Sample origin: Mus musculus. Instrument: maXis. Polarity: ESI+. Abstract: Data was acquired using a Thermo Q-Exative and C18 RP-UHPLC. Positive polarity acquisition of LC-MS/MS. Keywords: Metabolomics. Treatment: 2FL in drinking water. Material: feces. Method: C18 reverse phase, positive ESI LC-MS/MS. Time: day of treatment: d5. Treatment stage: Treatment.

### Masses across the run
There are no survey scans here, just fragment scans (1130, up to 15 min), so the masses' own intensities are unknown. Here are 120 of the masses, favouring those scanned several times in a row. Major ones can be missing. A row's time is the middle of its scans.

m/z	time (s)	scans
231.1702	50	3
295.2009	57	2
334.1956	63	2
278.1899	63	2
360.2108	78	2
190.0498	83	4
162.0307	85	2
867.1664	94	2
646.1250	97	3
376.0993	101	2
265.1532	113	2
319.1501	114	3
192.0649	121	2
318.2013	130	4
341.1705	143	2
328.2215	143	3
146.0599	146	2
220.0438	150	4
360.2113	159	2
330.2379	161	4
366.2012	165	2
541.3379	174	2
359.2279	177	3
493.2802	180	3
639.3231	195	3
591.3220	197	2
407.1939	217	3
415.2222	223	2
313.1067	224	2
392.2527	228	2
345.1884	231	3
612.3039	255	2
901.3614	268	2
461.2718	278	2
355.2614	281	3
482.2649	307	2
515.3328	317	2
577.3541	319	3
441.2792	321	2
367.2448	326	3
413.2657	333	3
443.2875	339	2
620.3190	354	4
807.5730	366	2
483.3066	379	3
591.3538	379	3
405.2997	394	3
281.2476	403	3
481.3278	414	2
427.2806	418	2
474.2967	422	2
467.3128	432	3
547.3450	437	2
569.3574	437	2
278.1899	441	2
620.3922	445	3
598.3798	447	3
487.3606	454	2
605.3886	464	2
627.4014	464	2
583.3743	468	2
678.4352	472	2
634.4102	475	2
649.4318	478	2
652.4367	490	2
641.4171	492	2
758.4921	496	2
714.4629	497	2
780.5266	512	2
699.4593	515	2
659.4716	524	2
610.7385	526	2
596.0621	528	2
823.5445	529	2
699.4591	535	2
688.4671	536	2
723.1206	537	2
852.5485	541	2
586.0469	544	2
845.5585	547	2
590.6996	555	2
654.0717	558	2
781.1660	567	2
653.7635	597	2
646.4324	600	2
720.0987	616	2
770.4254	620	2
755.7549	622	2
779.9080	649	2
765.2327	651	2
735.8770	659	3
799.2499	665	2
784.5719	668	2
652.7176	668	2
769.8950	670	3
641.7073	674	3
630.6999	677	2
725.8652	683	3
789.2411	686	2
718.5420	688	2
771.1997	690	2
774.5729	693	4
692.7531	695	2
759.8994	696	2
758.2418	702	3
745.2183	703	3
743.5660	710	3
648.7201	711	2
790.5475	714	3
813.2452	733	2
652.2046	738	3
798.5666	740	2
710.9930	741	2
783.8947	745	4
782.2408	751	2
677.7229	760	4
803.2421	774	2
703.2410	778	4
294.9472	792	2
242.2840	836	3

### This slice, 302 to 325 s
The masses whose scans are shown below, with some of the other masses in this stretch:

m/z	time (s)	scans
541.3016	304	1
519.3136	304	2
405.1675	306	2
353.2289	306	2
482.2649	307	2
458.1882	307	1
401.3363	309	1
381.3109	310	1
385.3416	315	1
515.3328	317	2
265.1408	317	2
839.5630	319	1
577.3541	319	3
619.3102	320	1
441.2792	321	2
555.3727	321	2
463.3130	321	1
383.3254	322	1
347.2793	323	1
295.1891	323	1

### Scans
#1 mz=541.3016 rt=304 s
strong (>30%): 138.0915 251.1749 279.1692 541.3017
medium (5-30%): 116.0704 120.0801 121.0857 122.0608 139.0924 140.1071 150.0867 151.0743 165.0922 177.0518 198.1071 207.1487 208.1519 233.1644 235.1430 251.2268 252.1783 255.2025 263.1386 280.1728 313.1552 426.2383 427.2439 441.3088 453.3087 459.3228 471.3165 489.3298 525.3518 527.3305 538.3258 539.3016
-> Tentative composition C29H41N4O6+. A better scan would help confirm this.
Peak formulas, by exact mass: 541.3017 precursor; 441.3088 C27H41N2O3+; 426.2383 C24H32N3O4+; 313.1552 C18H21N2O3+; 279.1692 C15H23N2O3+; 263.1386 C14H19N2O3+; 251.1749 C14H23N2O2+; 235.1430 C13H19N2O2+; 233.1644 C14H21N2O+; 207.1487 C12H19N2O+; 198.1071 C5H16N3O5+; 177.0518 C5H9N2O5+; 165.0922 C10H13O2+; 151.0743 C9H11O2+; 150.0867 C4H12N3O3+; 140.1071 C8H14NO+; 138.0915 C8H12NO+; 122.0608 C7H8NO+; 120.0801 C8H10N+; 116.0704 C5H10NO2+

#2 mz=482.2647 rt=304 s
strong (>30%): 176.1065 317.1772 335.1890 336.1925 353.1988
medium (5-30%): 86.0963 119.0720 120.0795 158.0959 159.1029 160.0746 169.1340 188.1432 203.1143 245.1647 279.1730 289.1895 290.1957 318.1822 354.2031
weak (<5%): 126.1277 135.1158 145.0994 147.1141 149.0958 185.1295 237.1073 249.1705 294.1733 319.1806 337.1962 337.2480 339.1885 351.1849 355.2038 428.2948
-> Formula candidates: C27H36N3O5+ 0.12. Small ions: 86.0963 C5H12N+.

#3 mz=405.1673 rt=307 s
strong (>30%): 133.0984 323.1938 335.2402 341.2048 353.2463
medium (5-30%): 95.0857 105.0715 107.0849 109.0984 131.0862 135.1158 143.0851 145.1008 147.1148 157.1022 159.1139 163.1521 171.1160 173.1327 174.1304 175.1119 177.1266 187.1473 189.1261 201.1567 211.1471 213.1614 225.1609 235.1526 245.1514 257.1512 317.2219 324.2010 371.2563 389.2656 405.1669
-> Small ions: 173.1327 C13H17+, 157.1022 C12H13+, 145.1008 C11H13+, 131.0862 C10H11+, 95.0857 C7H11+.

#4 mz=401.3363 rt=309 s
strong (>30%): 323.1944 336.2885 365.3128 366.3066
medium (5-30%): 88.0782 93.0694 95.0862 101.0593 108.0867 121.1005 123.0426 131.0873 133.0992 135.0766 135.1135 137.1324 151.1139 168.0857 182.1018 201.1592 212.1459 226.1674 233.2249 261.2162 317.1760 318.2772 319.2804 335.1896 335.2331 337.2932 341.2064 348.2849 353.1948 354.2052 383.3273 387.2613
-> Mass differences fit H2O to 383.3273, 2 H2O to 365.3128. Small ions: 137.1324 C10H17+, 95.0862 C7H11+.

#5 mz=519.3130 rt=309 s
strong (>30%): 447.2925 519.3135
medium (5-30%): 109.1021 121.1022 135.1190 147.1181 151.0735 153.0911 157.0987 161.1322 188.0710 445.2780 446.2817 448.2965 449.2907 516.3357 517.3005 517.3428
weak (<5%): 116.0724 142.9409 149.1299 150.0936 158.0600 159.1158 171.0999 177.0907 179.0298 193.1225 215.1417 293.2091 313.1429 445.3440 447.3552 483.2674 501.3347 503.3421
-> C24H48NaO10+; most likely C24H48O10 as [M+Na]+. No structure assigned. A better scan would help confirm this.
Candidates for C24H48O10 [M+Na]+, with the chance of each: 16% CC(O)COC(C)COC(C)COC(C)COC(C)COC(C)COC(C)COCCC(=O)O; 3% CC(O)COC(C)COC(C)COC(C)COC(C)COC(C)COC(C)COC(C)C(=O)O (in silico); 81% none of these
Peak formulas, by exact mass: 519.3135 precursor; 293.2091 C16H30NaO3+; 193.1225 C12H17O2+; 177.0907 C11H13O2+; 171.0999 C7H16NaO3+; 161.1322 C12H17+; 159.1158 C12H15+; 153.0911 C9H13O2+; 151.0735 C7H12NaO2+; 147.1181 C11H15+; 121.1022 C9H13+; 109.1021 C8H13+

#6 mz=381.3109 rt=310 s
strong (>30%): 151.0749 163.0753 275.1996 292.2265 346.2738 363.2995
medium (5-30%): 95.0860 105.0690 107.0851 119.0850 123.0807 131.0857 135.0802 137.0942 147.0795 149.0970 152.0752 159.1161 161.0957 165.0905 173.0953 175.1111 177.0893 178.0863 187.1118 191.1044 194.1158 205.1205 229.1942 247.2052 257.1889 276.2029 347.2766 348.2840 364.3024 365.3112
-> Tentative composition C22H41N2O3+.
Peak formulas, by exact mass: 363.2995 C22H39N2O2+; 346.2738 C22H36NO2+; 292.2265 C18H30NO2+; 247.2052 C17H27O+; 205.1205 C13H17O2+; 187.1118 C13H15O+; 178.0863 C10H12NO2+; 175.1111 C12H15O+; 173.0953 C12H13O+; 165.0905 C10H13O2+; 163.0753 C10H11O2+; 161.0957 C11H13O+; 159.1161 C12H15+; 151.0749 C9H11O2+; 149.0970 C10H13O+; 147.0795 C10H11O+; 135.0802 C9H11O+; 131.0857 C10H11+; 123.0807 C8H11O+; 119.0850 C9H11+; 107.0851 C8H11+; 105.0690 C8H9+; 95.0860 C7H11+

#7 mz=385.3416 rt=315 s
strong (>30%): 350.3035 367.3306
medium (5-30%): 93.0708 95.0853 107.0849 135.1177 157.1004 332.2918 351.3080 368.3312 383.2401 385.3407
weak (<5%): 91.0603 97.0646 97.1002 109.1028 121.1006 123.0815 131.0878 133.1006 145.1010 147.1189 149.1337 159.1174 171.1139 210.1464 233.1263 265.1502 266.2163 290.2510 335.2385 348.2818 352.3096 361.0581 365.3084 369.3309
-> Tentative composition C22H45N2O3+.
Peak formulas, by exact mass: 385.3407 precursor; 367.3306 C22H43N2O2+; 350.3035 C22H40NO2+; 157.1004 C12H13+; 149.1337 C11H17+; 135.1177 C10H15+; 121.1006 C9H13+; 107.0849 C8H11+; 95.0853 C7H11+; 93.0708 C7H9+

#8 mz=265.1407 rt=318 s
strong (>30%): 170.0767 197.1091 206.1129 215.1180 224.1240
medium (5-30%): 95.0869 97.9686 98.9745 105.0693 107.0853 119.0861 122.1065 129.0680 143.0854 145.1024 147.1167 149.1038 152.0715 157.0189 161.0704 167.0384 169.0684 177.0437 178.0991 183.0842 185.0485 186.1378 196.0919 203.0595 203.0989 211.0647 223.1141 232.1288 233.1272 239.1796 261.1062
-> Small ions: 107.0853 C8H11+.

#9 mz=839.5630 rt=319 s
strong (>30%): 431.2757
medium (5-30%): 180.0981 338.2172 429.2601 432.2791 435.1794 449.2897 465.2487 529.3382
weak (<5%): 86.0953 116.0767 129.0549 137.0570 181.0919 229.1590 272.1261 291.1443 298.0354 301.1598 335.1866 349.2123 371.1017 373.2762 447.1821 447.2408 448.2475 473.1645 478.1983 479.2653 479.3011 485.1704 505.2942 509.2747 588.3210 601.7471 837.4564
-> The ion is C48H80NaO10+.
Peak formulas, by exact mass: 447.2408 C25H35O7+; 373.2762 C24H37O3+; 349.2123 C22H30NaO2+; 291.1443 C13H23O7+; 229.1590 C16H21O+; 129.0549 C6H9O3+

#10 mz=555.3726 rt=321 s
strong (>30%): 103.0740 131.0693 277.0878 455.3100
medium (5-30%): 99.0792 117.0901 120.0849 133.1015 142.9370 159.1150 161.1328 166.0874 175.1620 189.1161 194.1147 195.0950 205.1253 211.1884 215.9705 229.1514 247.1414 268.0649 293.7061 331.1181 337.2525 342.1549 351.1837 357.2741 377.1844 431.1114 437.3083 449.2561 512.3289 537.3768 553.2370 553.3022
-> Small ions: 161.1328 C12H17+, 133.1015 C10H13+.

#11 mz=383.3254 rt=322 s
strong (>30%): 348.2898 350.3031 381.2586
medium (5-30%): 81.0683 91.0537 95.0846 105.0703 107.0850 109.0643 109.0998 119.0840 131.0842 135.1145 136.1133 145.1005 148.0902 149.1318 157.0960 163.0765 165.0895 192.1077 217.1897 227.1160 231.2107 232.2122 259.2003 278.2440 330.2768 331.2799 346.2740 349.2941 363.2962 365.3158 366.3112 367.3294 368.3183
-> Mass differences fit H2O to 365.3158, H2O + NH3 to 348.2898. Small ions: 136.1133 C9H14N+, 105.0703 C8H9+.

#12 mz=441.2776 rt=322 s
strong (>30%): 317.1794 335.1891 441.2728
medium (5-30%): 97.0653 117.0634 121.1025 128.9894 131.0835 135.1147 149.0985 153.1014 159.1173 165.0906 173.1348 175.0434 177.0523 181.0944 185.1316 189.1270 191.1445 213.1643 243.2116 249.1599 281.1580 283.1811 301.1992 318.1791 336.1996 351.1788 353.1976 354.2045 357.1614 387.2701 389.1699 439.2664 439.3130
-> Small ions: 159.1173 C12H15+, 121.1025 C9H13+.

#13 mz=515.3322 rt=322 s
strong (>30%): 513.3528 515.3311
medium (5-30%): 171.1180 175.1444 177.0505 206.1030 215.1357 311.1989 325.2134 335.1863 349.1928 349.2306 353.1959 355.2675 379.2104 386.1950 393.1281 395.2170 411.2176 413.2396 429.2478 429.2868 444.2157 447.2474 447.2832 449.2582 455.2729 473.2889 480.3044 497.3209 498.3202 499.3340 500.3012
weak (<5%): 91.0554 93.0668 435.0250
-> Tentative composition C26H47N2O8+. A better scan would help confirm this.

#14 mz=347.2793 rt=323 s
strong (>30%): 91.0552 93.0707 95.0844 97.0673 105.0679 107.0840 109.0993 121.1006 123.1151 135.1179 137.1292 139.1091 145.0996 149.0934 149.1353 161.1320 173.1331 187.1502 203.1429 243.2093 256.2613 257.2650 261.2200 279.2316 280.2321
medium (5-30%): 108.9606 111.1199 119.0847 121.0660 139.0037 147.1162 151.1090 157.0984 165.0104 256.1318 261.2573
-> The ion is C19H39O5+. A better scan would help confirm this.

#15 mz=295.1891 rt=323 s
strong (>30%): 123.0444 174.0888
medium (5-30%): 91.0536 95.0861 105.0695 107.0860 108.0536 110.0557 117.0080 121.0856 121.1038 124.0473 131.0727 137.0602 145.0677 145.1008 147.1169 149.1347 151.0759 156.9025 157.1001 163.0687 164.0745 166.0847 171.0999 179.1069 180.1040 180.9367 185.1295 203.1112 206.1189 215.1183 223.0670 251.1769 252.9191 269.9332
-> The ion is C17H27O4+. A better scan would help confirm this.
Peak formulas, by exact mass: 179.1069 C11H15O2+; 157.1001 C12H13+; 151.0759 C9H11O2+; 147.1169 C11H15+; 145.1008 C11H13+; 137.0602 C8H9O2+; 123.0444 C7H7O2+; 121.0856 C5H13O3+; 107.0860 C8H11+; 105.0695 C8H9+; 95.0861 C7H11+; 91.0536 C7H7+

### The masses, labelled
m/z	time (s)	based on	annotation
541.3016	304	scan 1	tentatively C29H41N4O6+
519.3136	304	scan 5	probably C24H48O10 [M+Na]+
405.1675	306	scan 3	unknown
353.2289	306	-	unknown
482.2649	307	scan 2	unknown
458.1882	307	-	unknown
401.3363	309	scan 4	unknown
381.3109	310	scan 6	tentatively C22H41N2O3+
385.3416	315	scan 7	tentatively C22H45N2O3+
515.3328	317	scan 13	tentatively C26H47N2O8+
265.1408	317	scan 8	unknown
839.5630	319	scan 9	C48H80NaO10+
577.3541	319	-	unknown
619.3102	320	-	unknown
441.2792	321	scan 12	unknown
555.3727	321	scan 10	unknown
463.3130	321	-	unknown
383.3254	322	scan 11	unknown
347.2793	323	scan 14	probably C19H39O5+
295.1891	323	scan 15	probably C17H27O4+